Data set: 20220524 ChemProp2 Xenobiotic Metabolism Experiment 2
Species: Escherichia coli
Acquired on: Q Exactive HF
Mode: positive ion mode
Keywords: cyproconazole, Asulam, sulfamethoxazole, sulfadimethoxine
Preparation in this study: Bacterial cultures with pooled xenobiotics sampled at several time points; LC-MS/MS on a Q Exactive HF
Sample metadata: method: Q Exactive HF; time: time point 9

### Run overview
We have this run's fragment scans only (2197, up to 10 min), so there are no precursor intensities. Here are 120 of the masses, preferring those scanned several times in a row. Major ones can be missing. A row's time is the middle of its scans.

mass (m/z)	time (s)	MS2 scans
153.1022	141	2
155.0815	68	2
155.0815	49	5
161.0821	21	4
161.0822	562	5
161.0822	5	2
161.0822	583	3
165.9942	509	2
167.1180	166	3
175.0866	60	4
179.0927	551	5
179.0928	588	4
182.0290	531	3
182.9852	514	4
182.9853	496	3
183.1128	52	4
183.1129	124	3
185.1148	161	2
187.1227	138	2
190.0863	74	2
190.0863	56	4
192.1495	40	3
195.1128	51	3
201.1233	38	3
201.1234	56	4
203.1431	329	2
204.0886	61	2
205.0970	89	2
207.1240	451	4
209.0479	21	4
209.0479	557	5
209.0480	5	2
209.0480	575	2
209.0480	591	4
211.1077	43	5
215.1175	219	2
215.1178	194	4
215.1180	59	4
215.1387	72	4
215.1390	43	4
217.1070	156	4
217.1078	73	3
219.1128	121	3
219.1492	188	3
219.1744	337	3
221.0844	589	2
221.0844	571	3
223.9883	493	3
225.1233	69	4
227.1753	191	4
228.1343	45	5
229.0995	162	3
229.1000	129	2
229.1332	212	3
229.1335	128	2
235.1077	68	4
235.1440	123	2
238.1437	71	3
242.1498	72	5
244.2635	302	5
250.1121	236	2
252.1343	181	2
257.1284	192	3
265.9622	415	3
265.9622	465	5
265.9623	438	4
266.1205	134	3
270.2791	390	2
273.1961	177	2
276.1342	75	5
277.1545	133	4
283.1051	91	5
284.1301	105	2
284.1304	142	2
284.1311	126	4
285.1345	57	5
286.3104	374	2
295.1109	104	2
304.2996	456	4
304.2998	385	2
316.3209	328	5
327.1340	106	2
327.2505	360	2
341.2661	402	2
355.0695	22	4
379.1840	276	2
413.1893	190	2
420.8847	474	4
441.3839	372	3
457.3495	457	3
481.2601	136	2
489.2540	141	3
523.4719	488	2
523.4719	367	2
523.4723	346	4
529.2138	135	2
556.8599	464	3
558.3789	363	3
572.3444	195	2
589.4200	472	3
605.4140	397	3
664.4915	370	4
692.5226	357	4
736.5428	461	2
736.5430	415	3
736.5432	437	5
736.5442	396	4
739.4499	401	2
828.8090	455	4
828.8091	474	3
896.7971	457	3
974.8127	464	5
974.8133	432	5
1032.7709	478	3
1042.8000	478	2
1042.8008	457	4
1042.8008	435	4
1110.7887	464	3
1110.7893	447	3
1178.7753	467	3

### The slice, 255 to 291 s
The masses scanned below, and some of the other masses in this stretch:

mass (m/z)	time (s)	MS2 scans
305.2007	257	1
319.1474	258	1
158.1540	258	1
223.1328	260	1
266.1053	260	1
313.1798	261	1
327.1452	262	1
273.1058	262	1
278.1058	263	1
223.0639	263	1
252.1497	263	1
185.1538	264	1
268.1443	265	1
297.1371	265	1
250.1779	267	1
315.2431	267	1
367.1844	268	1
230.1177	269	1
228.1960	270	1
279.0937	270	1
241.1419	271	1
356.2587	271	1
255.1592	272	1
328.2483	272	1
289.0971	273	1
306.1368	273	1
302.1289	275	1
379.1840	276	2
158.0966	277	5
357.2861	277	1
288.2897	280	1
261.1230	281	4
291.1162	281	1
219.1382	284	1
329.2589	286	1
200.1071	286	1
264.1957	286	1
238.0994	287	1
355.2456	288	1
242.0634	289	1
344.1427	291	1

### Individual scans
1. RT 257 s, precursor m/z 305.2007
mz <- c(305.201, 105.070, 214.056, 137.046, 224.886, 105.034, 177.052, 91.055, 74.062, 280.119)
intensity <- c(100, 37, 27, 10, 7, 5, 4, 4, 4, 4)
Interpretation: Small ions: 105.070 C8H9+, 91.055 C7H7+. No formula scored well. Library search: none.

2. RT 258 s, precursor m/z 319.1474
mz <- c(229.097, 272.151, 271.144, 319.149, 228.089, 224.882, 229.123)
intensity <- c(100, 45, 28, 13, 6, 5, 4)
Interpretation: Precursor loses CH4S to 271.144. Candidate ion formulas, none certain: C17H23N2O2S+, score 0.68. The first would be C17H22N2O2S as [M+H]+. Under C17H23N2O2S+: assigned ions: 271.144 C16H19N2O2+, 229.097 C13H13N2O2+. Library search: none.

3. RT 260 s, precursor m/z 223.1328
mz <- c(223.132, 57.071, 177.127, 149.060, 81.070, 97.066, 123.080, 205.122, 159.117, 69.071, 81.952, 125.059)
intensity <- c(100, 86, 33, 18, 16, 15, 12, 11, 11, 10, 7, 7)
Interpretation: C13H19O3+; most likely C13H18O3 as [M+H]+. No structure assigned. Confidence 0.91.
Annotated peaks: 223.132: precursor; 205.122: C13H17O2+ loss of H2O; 177.127: C12H17O+ loss of CH2O2; 159.117: C12H15+ loss of CH2O2 + H2O; 149.060: C9H9O2+ loss of C4H10O; 125.059: C7H9O2+ loss of C6H10O; 123.080: C8H11O+; 97.066: C6H9O+; 81.070: C6H9+; 69.071: C5H9+; 57.071: C4H9+

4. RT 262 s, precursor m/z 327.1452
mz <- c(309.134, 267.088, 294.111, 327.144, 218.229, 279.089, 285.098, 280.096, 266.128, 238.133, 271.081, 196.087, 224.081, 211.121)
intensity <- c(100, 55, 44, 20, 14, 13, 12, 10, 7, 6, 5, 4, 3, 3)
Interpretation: Ion formula probably C17H19N4O3+. Confidence 0.85.
Annotated peaks: 327.144: precursor; 309.134: C17H17N4O2+ loss of H2O; 294.111: C16H14N4O2+•; 285.098: C14H13N4O3+ loss of C3H6; 280.096: C15H12N4O2+•; 279.089: C15H11N4O2+; 267.088: C14H11N4O2+ loss of C3H8O; 266.128: C16H16N3O+ loss of CH3NO2

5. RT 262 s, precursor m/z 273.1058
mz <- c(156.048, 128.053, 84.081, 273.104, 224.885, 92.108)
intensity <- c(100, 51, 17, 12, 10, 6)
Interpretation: The ion is C15H17N2OS+. Confidence 0.97.
Annotated peaks: 273.104: precursor; 156.048: C7H10NOS+; 128.053: C6H10NS+; 84.081: C5H10N+

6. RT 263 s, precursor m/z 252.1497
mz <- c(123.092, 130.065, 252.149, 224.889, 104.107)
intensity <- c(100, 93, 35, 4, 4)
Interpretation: The ion is C16H18N3+. Confidence 1.00.
Annotated peaks: 252.149: precursor; 130.065: C9H8N+; 123.092: C7H11N2+

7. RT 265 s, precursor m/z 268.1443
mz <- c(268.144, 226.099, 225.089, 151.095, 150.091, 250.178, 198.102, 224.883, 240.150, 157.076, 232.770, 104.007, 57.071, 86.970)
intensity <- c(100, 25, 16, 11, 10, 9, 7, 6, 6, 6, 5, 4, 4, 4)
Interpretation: Ion formula probably C16H18N3O+. Confidence 0.58.
Annotated peaks: 268.144: precursor; 240.150: C15H18N3+ loss of CO; 226.099: C13H12N3O+ loss of C3H6; 225.089: C13H11N3O+•; 198.102: C12H12N3+ loss of C4H6O; 157.076: C10H9N2+; 150.091: C9H12NO+; 57.071: C4H9+

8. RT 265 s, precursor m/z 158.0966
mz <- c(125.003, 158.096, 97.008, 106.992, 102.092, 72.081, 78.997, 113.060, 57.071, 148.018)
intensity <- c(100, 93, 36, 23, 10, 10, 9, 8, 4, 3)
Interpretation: Ion formula probably C11H12N+. May be an in-source fragment. Some main peaks are unassigned, so the spectrum may be mixed.

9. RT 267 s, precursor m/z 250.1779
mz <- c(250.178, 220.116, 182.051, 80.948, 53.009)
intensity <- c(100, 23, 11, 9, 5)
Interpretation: The ion is C13H25NNaO2+. Another ion of the same compound would help confirm this.

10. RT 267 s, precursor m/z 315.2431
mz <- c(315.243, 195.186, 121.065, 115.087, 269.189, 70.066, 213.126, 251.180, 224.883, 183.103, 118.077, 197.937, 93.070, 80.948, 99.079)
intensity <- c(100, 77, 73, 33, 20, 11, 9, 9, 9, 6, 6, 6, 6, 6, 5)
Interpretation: Candidate ion formulas, none certain: C20H31N2O+, score 0.84. The first would be C20H30N2O as [M+H]+. Under C20H31N2O+: fragment formulas: 251.180 C19H23+, 195.186 C12H23N2+, 121.065 C8H9O+, 115.087 C5H11N2O+, 93.070 C7H9+, 70.066 C4H8N+. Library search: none.

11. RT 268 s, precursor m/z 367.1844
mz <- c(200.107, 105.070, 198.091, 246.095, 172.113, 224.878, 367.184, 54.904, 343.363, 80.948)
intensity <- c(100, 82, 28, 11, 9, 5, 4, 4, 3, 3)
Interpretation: Ion formula probably C22H27N2OS+. Confidence 0.58.
Annotated peaks: 367.184: precursor; 246.095: C14H16NOS+; 200.107: C13H14NO+; 198.091: C13H12NO+; 172.113: C12H14N+; 105.070: C8H9+

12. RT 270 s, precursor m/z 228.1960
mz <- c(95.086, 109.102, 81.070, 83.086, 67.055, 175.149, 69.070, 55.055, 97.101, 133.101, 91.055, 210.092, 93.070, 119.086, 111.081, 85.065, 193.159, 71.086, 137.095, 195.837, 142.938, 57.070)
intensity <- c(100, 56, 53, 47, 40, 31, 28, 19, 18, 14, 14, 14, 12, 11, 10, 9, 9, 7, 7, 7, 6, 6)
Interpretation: The ion is C13H26NO2+. Confidence 1.00.
Annotated peaks: 193.159: C13H21O+ loss of H2O + NH3; 175.149: C13H19+ loss of 2 H2O + NH3; 133.101: C10H13+; 119.086: C9H11+; 111.081: C7H11O+; 109.102: C8H13+; 97.101: C7H13+; 95.086: C7H11+; 93.070: C7H9+; 91.055: C7H7+; 85.065: C5H9O+; 83.086: C6H11+; 81.070: C6H9+; 71.086: C5H11+; 69.070: C5H9+; 67.055: C5H7+; 57.070: C4H9+; 55.055: C4H7+

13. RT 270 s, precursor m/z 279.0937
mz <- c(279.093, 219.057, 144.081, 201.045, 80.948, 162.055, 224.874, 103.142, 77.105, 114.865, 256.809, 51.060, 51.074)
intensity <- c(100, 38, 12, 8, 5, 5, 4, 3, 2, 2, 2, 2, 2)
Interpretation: Ion formula probably C18H16OP+.

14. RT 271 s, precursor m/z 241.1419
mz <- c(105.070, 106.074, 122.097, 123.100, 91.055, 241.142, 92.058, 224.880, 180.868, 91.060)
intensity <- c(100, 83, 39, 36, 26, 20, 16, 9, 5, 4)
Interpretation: [M+H]+ of C16H17NO; best candidate, uncertain: 2-phenyl-N-(2-phenylethyl)acetamide, O=C(Cc1ccccc1)NCCc1ccccc1. Confidence 0.67. Likely class: Benzene and substituted derivatives. What was isolated is the M+1 isotope of that ion.

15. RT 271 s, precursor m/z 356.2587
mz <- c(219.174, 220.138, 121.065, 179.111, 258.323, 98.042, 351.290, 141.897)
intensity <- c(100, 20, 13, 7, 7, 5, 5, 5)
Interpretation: Ion formula probably C23H34NO2+. This scan alone may not settle the call. Confidence 0.83.
Annotated peaks: 219.174: C15H23O+; 121.065: C8H9O+

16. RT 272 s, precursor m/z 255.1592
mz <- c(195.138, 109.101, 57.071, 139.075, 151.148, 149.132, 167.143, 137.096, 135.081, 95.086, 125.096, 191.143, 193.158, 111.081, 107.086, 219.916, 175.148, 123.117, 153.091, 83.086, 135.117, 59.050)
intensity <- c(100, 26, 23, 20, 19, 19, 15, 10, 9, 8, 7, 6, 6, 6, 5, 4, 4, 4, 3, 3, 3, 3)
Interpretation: The ion is C14H23O4+. Confidence 0.99.
Annotated peaks: 195.138: C12H19O2+ loss of C2H4O2; 193.158: C13H21O+ loss of CH2O3; 191.143: C13H19O+ loss of CH2O2 + H2O; 167.143: C11H19O+ loss of C3H4O3; 151.148: C11H19+; 149.132: C11H17+; 139.075: C8H11O2+; 137.096: C9H13O+; 135.081: C9H11O+; 125.096: C8H13O+; 111.081: C7H11O+; 109.101: C8H13+; 107.086: C8H11+; 95.086: C7H11+; 57.071: C4H9+

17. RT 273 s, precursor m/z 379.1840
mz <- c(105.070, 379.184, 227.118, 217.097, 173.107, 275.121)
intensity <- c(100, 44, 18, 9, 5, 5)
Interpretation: C23H27N2OS+; most likely C23H26N2OS as [M+H]+. No structure assigned. Confidence 0.75.
Annotated peaks: 379.184: precursor; 275.121: C15H19N2OS+; 227.118: C14H15N2O+; 173.107: C11H13N2+; 105.070: C8H9+

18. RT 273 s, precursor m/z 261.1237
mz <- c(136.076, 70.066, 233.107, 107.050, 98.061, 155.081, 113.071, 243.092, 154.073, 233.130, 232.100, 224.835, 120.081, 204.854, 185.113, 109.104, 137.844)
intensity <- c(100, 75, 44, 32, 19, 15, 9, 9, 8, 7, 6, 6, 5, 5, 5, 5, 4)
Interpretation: [M+H]+ of C14H16N2O3; a weak lead is cyclo(tyrosyl-prolyl), O=C1NC(Cc2ccc(O)cc2)C(=O)N2CCCC12 or something close to it. Confidence 0.67. Likely class: Carboxylic acids and derivatives.
Annotated peaks: 155.081: C7H11N2O2+; 136.076: C8H10NO+; 120.081: C8H10N+; 113.071: C5H9N2O+; 107.050: C7H7O+; 98.061: C5H8NO+; 70.066: C4H8N+

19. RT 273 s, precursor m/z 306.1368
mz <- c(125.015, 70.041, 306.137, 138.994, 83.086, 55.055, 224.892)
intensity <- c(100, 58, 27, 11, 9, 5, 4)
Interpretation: C16H21ClN3O+; most likely C16H20ClN3O as [M+H]+. No structure assigned. Confidence 1.00.
Possible structures for C16H20ClN3O [M+H]+ (probability): CC(C)(C1CC1)C(O)(Cn1cncn1)c1ccc(Cl)cc1, p=0.20; something else, p=0.80
Annotated peaks: 306.137: precursor; 138.994: C7H4ClO+; 125.015: C7H6Cl+; 83.086: C6H11+; 55.055: C4H7+

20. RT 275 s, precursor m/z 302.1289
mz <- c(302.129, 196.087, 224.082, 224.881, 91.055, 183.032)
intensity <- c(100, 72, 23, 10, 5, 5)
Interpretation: The ion is C19H16N3O+. Confidence 0.90.
Annotated peaks: 302.129: precursor; 224.082: C13H10N3O+ loss of C6H6; 196.087: C12H10N3+; 91.055: C7H7+

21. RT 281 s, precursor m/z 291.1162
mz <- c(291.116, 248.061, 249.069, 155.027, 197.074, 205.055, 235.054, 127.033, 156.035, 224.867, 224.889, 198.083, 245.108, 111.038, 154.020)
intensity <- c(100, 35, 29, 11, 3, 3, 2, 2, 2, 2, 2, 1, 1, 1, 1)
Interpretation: The ion is C15H19N2O2S+. Confidence 0.98.
Annotated peaks: 291.116: precursor; 249.069: C12H13N2O2S+ loss of C3H6; 248.061: C12H12N2O2S+•; 235.054: C11H11N2O2S+ loss of C4H8; 197.074: C9H13N2OS+ loss of C6H6O; 155.027: C6H7N2OS+; 127.033: C5H7N2S+

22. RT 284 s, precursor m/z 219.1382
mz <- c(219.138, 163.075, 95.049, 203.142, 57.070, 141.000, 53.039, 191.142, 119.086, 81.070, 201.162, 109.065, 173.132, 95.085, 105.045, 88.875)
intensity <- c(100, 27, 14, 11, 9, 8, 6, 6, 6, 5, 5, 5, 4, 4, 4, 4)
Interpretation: The ion is C14H19O2+. Confidence 0.99.
Annotated peaks: 219.138: precursor; 173.132: C13H17+ loss of CH2O2; 163.075: C10H11O2+ loss of C4H8; 119.086: C9H11+; 109.065: C7H9O+; 95.085: C7H11+; 95.049: C6H7O+; 81.070: C6H9+; 57.070: C4H9+; 53.039: C4H5+

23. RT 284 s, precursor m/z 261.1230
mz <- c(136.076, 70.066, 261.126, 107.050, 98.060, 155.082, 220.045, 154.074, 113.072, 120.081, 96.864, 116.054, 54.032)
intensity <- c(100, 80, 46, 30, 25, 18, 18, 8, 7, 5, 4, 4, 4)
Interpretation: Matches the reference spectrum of cyclo(tyrosyl-prolyl). Formula C14H16N2O3, ion [M+H]+, structure O=C1C(Cc2ccc(O)cc2)N=C(O)C2CCCN12. Belongs to Carboxylic acids and derivatives.
Annotated peaks: 261.126: precursor; 155.082: C7H11N2O2+ (*C1N=C(O)C2CCCN2C1=O); 136.076: C8H10NO+ tyrosine immonium; 113.072: C5H9N2O+; 107.050: C7H7O+ hydroxybenzyl; 98.060: C5H8NO+; 70.066: C4H8N+ pyrrolinium (proline/pyrrolidine immonium)

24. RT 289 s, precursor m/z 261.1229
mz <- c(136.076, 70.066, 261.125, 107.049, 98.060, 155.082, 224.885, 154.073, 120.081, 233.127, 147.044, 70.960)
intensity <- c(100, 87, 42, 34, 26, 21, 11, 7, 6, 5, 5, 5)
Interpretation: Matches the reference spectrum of cyclo(tyrosyl-prolyl). Formula C14H16N2O3, ion [M+H]+, structure O=C1C(Cc2ccc(O)cc2)N=C(O)C2CCCN12.
Annotated peaks: 261.125: precursor; 155.082: C7H11N2O2+ (*C1N=C(O)C2CCCN2C1=O); 147.044: C9H7O2+; 136.076: C8H10NO+ tyrosine immonium; 107.049: C7H7O+ hydroxybenzyl; 98.060: C5H8NO+; 70.066: C4H8N+ pyrrolinium (proline/pyrrolidine immonium)

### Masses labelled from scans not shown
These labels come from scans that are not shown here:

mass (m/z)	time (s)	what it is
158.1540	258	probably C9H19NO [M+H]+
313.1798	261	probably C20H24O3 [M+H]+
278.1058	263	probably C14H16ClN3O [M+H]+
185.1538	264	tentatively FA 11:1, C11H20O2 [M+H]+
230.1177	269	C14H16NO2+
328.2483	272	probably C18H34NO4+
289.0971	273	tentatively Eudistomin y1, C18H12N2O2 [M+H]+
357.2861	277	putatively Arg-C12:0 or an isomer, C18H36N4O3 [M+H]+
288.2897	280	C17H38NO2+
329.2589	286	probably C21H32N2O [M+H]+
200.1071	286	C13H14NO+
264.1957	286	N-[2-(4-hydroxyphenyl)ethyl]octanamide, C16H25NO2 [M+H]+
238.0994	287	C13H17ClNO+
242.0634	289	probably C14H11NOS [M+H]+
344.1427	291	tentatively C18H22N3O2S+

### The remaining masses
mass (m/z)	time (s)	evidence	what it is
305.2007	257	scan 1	unknown
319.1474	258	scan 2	unknown
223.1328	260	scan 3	probably C13H18O3 [M+H]+
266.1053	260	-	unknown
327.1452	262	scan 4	tentatively C17H19N4O3+
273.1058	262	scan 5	C15H17N2OS+
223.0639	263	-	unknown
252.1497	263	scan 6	C16H18N3+
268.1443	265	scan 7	tentatively C16H18N3O+
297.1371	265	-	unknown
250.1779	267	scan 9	probably C13H25NNaO2+
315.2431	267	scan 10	unknown
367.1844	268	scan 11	tentatively C22H27N2OS+
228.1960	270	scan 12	C13H26NO2+
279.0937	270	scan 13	tentatively C18H16OP+
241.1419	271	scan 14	perhaps an isotope peak of C16H18NO+
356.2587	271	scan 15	tentatively C23H34NO2+
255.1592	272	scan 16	C14H23O4+
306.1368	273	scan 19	probably C16H20ClN3O [M+H]+
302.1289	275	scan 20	C19H16N3O+
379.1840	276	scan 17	probably C23H26N2OS [M+H]+
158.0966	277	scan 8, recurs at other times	tentatively C11H12N+ (the spectrum may be mixed) (perhaps background, or a peak's tail)
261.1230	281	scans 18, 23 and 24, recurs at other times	putatively cyclo(tyrosyl-prolyl), C14H16N2O3 [M+H]+ (perhaps background, or a peak's tail)
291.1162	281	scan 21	C15H19N2O2S+
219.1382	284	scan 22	C14H19O2+
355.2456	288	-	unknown